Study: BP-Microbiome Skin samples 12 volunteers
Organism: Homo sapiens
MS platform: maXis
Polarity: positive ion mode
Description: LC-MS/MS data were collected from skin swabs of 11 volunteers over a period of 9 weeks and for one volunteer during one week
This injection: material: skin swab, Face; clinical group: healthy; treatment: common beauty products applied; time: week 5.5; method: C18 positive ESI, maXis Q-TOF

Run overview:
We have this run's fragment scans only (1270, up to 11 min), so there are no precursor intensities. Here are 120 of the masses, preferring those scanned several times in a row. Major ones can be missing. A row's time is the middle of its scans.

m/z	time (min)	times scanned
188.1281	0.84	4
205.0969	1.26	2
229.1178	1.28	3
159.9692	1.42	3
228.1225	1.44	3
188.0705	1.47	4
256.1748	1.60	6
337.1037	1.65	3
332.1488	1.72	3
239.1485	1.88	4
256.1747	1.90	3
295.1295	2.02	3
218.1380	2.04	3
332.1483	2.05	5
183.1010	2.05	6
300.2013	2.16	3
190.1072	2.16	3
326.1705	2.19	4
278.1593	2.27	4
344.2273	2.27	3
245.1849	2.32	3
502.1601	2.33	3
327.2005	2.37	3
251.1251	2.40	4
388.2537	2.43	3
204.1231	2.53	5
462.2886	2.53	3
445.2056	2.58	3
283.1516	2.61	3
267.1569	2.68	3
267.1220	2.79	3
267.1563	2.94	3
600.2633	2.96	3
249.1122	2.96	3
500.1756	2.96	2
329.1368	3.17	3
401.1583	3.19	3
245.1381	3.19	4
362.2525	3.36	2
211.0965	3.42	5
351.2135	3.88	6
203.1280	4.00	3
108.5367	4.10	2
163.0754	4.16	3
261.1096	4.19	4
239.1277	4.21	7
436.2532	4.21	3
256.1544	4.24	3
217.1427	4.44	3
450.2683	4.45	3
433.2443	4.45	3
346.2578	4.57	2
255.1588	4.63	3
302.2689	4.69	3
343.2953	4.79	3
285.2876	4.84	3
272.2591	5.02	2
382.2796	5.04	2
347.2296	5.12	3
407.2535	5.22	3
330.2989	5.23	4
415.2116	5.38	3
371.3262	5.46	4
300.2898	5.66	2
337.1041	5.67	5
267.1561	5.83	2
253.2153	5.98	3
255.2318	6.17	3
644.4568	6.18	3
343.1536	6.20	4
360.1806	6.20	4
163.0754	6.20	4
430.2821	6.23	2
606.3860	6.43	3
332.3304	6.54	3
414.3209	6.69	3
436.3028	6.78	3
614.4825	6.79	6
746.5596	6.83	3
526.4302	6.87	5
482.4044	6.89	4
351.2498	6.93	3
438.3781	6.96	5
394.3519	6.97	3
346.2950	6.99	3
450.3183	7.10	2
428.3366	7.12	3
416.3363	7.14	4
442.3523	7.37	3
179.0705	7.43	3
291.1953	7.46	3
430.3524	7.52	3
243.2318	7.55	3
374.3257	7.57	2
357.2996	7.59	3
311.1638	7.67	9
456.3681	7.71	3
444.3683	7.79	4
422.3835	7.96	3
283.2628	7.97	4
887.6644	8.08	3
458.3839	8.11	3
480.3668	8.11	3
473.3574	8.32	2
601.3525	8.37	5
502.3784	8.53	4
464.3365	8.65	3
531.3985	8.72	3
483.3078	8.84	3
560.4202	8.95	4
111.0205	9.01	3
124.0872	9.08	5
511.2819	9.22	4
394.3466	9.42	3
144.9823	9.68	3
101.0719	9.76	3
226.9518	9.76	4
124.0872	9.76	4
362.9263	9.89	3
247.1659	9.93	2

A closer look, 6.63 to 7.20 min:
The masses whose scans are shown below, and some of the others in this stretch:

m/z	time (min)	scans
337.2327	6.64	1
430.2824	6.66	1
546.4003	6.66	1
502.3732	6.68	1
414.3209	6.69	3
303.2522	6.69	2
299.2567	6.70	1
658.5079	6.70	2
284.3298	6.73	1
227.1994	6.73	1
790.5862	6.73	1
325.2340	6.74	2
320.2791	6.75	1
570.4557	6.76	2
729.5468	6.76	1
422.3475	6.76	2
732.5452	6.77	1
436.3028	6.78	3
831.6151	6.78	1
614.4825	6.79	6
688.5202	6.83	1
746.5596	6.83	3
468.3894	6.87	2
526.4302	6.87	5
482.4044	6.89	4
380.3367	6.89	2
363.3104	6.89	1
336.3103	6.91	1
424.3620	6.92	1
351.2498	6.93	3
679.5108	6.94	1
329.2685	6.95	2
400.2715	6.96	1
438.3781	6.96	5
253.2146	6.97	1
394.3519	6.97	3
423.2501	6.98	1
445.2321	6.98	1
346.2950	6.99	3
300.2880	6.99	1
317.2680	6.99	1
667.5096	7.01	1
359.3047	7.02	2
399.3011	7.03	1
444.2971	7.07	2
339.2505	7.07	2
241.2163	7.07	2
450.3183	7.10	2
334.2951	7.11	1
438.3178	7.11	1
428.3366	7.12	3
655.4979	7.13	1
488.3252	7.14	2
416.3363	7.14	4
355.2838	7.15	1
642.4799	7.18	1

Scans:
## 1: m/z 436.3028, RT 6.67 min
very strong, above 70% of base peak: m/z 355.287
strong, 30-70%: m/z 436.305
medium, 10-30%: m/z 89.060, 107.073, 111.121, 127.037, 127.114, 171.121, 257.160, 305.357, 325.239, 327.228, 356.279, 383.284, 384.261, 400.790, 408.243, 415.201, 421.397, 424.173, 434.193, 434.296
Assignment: Fragments with one fitting formula: 89.060 C4H9O2+.

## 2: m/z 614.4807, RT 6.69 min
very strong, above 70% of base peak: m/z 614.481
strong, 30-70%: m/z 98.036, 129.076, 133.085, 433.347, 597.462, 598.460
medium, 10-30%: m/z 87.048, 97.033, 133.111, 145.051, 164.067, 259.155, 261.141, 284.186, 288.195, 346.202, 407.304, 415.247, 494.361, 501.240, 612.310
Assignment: Tentative composition C31H68NO10+. This scan alone may not settle the call.

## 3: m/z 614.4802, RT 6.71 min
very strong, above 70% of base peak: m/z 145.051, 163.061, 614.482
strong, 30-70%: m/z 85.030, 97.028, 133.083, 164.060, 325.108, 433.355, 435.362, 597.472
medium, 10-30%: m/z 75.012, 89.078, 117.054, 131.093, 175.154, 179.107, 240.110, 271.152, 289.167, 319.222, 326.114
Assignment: Tentative composition C31H68NO10+. This scan alone may not settle the call.

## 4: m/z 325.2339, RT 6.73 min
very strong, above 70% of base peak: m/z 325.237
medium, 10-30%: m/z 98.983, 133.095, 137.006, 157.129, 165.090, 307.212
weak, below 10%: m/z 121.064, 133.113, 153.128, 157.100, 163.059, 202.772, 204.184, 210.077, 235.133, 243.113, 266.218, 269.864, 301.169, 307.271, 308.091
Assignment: The ion is C17H34NaO4+. Another ion of the same compound would help confirm this.

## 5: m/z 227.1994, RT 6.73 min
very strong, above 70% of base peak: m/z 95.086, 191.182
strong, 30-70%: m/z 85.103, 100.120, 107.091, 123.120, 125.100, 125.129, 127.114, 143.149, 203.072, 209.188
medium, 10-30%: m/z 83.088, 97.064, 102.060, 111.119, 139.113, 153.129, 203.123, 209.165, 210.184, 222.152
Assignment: Tentative composition C14H27O2+. Much of the strong signal is not assigned to this ion.

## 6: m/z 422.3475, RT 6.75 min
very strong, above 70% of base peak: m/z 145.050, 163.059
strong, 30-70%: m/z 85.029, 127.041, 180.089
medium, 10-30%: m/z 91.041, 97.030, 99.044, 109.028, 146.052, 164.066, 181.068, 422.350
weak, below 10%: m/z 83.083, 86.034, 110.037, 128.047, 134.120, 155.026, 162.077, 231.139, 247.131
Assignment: Likely formula C22H44O6 ([M+NH4]+, ion C22H48NO6+).
Fragment ions: 422.350 precursor | 163.059 C6H11O5+ | 162.077 C6H12NO4+ | 145.050 C6H9O4+ | 109.028 C6H5O2+ | 99.044 C5H7O2+ | 85.029 C4H5O2+
Ranked candidates for C22H44O6 [M+NH4]+: 2-hexadecoxy-6-(hydroxymethyl)oxane-3,4,5-triol, CCCCCCCCCCCCCCCCOC1OC(CO)C(O)C(O)C1O, p=47% | 2-hexadecan-2-yloxy-6-(hydroxymethyl)oxane-3,4,5-triol, CCCCCCCCCCCCCCC(C)OC1OC(CO)C(O)C(O)C1O, p=5% | 2-hexadecoxy-2-(hydroxymethyl)oxane-3,4,5-triol, CCCCCCCCCCCCCCCCOC1(CO)OCC(O)C(O)C1O, p=3% | 2-(2-hexyldecoxy)-6-(hydroxymethyl)oxane-3,4,5-triol, CCCCCCCCC(CCCCCC)COC1OC(CO)C(O)C(O)C1O, p=3% | none of these, p=42%

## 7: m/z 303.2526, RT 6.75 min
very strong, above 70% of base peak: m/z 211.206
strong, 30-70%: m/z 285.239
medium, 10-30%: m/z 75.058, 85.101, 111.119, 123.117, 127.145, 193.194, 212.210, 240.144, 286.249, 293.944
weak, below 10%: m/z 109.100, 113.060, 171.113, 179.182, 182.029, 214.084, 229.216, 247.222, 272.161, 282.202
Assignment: Tentatively the lipid MG 14:0 (C17H34O4, [M+H]+).
Fragment ions: 229.216 C14H29O2+ (C3H6O2 lost) | 211.206 C14H27O+ (C3H8O3 lost) | 193.194 C14H25+ | 123.117 C9H15+ | 113.060 C6H9O2+ | 109.100 C8H13+ | 85.101 C6H13+

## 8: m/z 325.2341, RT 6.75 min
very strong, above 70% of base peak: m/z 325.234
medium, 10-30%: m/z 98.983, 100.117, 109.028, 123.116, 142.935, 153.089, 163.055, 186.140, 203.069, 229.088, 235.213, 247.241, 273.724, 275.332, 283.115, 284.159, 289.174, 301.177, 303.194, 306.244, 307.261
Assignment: Appears at about the same time as scan 7, and the two masses fit one molecule, C17H34O4, as [M+H]+ there and [M+Na]+ here. That would make the ion C17H34NaO4+.

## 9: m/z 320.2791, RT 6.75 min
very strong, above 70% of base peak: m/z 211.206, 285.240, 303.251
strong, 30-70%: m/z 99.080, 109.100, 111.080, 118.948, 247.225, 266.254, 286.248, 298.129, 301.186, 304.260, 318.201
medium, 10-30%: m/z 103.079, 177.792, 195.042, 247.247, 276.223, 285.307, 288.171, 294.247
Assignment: Appears at about the same time as scan 7, and together they fit one molecule, C17H34O4, as [M+H]+ there and [M+NH4]+ here. That would make the ion C17H38NO4+.

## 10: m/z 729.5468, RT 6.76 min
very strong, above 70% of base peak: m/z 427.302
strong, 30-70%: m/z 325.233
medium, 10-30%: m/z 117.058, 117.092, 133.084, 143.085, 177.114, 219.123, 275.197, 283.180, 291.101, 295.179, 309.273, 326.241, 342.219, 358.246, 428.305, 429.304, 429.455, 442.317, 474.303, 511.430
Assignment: Tentative composition C36H77N2O12+. Another ion of the same compound would help confirm this.
Fragment ions: 427.302 C19H43N2O8+ | 342.219 C25H28N+ | 325.233 C14H33N2O6+ | 295.179 C19H23N2O+ | 283.180 C18H23N2O+ | 275.197 C13H27N2O4+ | 219.123 C10H19O5+ | 143.085 C11H11+

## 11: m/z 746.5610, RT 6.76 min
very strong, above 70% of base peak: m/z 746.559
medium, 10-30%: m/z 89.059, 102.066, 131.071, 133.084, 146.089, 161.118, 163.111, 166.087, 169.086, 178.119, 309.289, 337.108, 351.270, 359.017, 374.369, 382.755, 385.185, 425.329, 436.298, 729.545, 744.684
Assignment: Tentative composition C37H80NO13+. This scan alone may not settle the call.

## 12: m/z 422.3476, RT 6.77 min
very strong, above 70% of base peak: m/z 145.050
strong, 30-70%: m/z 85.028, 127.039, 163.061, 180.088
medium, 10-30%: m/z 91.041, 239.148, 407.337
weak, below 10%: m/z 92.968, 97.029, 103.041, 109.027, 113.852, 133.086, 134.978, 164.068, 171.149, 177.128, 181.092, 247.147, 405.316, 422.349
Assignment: Tentative composition C22H48NO6+.
Fragment ions: 422.349 precursor | 239.148 C10H23O6+ | 180.088 C6H14NO5+ | 177.128 C12H17O+ | 163.061 C6H11O5+ | 145.050 C6H9O4+ | 127.039 C6H7O3+ | 97.029 C5H5O2+ | 85.028 C4H5O2+

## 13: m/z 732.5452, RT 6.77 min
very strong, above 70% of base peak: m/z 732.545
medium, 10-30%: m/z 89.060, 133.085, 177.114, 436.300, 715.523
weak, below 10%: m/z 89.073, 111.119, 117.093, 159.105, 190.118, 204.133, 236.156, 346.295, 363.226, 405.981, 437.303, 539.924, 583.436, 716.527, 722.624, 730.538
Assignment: Tentative composition C36H78NO13+.

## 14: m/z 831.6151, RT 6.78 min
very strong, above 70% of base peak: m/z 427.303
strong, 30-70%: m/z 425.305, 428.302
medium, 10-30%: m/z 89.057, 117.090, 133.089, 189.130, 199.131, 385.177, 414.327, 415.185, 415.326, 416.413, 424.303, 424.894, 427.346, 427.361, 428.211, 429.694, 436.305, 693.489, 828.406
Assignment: Elutes with scan 6, and the two masses fit one molecule, C22H44O6, as [M+NH4]+ there and [2M+Na]+ here. So this ion is probably C44H88NaO12+.

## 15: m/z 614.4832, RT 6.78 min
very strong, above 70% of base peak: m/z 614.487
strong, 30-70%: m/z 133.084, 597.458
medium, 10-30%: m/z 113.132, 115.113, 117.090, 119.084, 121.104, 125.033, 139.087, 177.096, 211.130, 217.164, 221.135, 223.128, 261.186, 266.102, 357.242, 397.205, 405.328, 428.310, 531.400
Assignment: The ion is C31H68NO10+. This scan alone may not settle the call.

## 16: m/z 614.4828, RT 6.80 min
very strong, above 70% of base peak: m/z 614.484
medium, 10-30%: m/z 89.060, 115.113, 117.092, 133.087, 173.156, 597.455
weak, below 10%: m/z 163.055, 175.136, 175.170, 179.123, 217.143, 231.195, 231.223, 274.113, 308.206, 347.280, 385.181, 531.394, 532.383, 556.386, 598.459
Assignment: The ion is C31H68NO10+. This scan alone may not settle the call.

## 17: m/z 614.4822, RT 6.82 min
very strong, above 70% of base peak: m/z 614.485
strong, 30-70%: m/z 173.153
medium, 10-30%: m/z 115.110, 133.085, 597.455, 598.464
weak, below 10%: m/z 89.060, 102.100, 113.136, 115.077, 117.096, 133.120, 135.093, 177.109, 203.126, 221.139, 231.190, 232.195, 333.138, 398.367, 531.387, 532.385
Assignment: The ion is C31H68NO10+. This scan alone may not settle the call.

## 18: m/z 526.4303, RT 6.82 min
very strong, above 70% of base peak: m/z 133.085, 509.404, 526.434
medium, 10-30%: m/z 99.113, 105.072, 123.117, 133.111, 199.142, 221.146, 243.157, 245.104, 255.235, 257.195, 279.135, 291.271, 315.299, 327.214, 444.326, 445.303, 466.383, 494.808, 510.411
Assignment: Tentative composition C27H60NO8+. This scan alone may not settle the call.

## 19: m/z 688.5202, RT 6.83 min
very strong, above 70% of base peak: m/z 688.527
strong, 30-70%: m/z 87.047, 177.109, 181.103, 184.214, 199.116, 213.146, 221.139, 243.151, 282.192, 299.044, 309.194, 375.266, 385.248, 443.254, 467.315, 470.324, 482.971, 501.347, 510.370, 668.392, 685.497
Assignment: The ion is C34H74NO12+. This scan alone may not settle the call. Much of the strong signal is not assigned to this ion.

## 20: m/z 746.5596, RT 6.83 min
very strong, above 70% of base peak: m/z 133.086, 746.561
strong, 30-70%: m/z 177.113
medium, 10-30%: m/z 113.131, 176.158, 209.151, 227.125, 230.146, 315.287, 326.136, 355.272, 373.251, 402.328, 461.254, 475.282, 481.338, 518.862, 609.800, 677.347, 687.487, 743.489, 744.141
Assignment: Tentative composition C37H80NO13+. This scan alone may not settle the call.

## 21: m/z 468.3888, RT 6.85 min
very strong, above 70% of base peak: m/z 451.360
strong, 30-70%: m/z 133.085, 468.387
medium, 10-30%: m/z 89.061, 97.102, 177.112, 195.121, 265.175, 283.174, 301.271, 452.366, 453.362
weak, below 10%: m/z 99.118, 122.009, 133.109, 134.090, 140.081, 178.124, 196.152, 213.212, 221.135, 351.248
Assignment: [M+NH4]+ of C24H50O7; a weak lead is Hexaethylene glycol monododecyl ether, CCCCCCCCCCCCOCCOCCOCCOCCOCCOCCO or something close to it.
Fragment ions: 468.387 precursor | 451.360 C24H51O7+ (NH3 lost) | 283.174 C12H27O7+ | 195.121 C8H19O5+ | 178.124 C11H16NO+ | 97.102 C7H13+

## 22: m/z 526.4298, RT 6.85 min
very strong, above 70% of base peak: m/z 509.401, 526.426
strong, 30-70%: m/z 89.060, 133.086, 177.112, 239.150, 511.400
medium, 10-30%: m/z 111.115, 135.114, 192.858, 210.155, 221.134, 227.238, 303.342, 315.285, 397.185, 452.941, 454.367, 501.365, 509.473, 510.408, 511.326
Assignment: Tentative composition C27H60NO8+. This scan alone may not settle the call.

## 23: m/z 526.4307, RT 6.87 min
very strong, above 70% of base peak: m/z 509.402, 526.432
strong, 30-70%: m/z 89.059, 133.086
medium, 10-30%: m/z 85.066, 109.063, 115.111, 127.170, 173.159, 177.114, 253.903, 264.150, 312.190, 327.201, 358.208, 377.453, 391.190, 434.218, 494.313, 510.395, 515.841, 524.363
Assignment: Tentative composition C27H60NO8+. This scan alone may not settle the call.

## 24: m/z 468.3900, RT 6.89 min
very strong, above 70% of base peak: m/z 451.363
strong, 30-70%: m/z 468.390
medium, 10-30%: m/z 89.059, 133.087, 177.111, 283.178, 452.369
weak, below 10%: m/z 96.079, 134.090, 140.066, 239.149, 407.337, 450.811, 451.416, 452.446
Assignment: Tentative composition C24H54NO7+. This scan alone may not settle the call.
Fragment ions: 468.390 precursor | 451.363 C24H51O7+ (NH3 lost) | 407.337 C22H47O6+ (C2H7NO lost) | 239.149 C10H23O6+

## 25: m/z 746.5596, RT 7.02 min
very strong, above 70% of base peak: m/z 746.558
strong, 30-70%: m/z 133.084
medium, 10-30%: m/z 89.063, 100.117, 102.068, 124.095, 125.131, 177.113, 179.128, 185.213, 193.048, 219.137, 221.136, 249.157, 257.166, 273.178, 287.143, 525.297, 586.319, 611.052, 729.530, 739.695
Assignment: Tentative composition C37H80NO13+. This scan alone may not settle the call.

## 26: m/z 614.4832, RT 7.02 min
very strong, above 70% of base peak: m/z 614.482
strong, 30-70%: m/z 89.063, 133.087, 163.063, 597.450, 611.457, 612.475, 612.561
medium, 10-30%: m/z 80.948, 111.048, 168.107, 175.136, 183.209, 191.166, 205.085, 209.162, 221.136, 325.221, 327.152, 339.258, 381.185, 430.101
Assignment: The ion is C31H68NO10+. This scan alone may not settle the call.

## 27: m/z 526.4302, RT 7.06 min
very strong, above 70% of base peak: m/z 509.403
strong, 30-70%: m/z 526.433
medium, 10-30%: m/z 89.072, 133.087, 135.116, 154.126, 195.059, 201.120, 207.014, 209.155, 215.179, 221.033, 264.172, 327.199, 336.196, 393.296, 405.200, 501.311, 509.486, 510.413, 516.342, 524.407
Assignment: Tentative composition C27H60NO8+. This scan alone may not settle the call.

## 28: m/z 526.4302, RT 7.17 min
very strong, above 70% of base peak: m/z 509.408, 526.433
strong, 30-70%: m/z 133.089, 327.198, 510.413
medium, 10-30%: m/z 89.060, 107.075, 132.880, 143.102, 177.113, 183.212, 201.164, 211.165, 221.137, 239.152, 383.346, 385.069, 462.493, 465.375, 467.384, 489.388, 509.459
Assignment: Tentative composition C27H60NO8+. This scan alone may not settle the call.

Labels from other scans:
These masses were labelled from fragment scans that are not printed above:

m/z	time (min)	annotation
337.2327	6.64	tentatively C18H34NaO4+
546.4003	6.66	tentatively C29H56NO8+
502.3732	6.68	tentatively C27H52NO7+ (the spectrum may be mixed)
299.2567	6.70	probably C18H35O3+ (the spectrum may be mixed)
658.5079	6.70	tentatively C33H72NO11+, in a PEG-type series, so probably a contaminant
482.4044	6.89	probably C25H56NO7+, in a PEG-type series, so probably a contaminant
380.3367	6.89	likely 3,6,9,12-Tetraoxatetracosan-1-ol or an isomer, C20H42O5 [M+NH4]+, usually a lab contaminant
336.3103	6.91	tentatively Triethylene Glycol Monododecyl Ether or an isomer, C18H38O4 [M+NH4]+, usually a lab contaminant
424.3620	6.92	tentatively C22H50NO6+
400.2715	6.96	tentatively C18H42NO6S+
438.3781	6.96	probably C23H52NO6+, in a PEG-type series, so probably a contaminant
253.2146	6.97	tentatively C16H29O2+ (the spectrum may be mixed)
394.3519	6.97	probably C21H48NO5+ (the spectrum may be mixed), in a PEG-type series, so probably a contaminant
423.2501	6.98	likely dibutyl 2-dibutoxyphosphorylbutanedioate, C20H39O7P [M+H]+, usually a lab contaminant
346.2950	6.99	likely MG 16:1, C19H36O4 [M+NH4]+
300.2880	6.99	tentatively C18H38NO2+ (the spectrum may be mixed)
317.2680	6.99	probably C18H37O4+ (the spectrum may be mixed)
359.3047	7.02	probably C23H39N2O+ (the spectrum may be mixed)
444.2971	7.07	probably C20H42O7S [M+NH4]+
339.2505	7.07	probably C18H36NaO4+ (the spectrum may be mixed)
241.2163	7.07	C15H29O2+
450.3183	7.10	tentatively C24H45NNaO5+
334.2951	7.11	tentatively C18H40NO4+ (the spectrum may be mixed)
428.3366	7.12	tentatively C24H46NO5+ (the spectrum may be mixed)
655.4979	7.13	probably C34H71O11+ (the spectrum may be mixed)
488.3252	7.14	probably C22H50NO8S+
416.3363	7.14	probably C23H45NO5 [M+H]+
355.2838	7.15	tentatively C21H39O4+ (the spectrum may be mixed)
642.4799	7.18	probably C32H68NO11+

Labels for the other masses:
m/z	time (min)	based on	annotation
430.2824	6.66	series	probably a PEG-type polymer or detergent, in a series 44.026 Da apart in neutral mass
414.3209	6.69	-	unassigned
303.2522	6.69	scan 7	tentatively MG 14:0, C17H34O4 [M+H]+
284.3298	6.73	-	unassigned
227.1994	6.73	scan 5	tentatively C14H27O2+ (the spectrum may be mixed)
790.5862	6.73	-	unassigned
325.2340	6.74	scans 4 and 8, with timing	probably [M+Na]+ of the molecule that gives 303.2522 (tentatively MG 14:0)
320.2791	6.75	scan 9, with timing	probably [M+NH4]+ of the molecule that gives 303.2522 (tentatively MG 14:0)
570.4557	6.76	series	probably a PEG-type polymer or detergent, in a series 44.026 Da apart in neutral mass
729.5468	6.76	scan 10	tentatively C36H77N2O12+
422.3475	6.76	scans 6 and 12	probably C22H44O6 [M+NH4]+
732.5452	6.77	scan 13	tentatively C36H78NO13+
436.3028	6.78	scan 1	unassigned
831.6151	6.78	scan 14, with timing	probably [2M+Na]+ of the molecule that gives 422.3475 (C22H44O6)
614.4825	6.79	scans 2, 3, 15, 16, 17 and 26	tentatively C31H68NO10+, in a PEG-type series, so probably a contaminant
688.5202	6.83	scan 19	probably C34H74NO12+ (the spectrum may be mixed)
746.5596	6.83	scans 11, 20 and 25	tentatively C37H80NO13+
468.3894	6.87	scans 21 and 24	tentatively Hexaethylene glycol monododecyl ether or an isomer, C24H50O7 [M+NH4]+, usually a lab contaminant
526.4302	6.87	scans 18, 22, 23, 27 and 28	tentatively C27H60NO8+, in a PEG-type series, so probably a contaminant
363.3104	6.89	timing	probably [M+H]+ of the molecule that gives 380.3367 (likely 3,6,9,12-Tetraoxatetracosan-1-ol or an isomer), usually a lab contaminant
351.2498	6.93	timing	probably [M+Na]+ of the molecule that gives 346.2950 (likely MG 16:1)
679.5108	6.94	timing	probably [2M+Na]+ of the molecule that gives 346.2950 (likely MG 16:1)
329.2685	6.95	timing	probably [M+H]+ of the molecule that gives 346.2950 (likely MG 16:1)
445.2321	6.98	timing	probably [M+Na]+ of the molecule that gives 423.2501 (likely dibutyl 2-dibutoxyphosphorylbutanedioate), usually a lab contaminant
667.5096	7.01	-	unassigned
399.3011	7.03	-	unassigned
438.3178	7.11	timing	probably [M+Na]+ of the molecule that gives 416.3363 (C23H45NO5)

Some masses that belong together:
- At 6.69 min, 3 masses probably come from one molecule, tentatively MG 14:0 (C17H34O4): 303.2522 [M+H]+, 325.2340 [M+Na]+ and 320.2791 [M+NH4]+.
- At 6.76 min, 2 masses probably come from one molecule, C22H44O6: 422.3475 [M+NH4]+ and 831.6151 [2M+Na]+.
- At 6.89 min, 2 masses probably come from one molecule, likely 3,6,9,12-Tetraoxatetracosan-1-ol or an isomer (C20H42O5), usually a lab contaminant: 380.3367 [M+NH4]+ and 363.3104 [M+H]+.
- At 6.98 min, 2 masses probably come from one molecule, likely dibutyl 2-dibutoxyphosphorylbutanedioate (C20H39O7P), usually a lab contaminant: 423.2501 [M+H]+ and 445.2321 [M+Na]+.
- At 6.99 min, 4 masses probably come from one molecule, likely MG 16:1 (C19H36O4): 346.2950 [M+NH4]+, 329.2685 [M+H]+, 351.2498 [M+Na]+ and 679.5108 [2M+Na]+.
- At 7.14 min, 2 masses probably come from one molecule, C23H45NO5: 416.3363 [M+H]+ and 438.3178 [M+Na]+.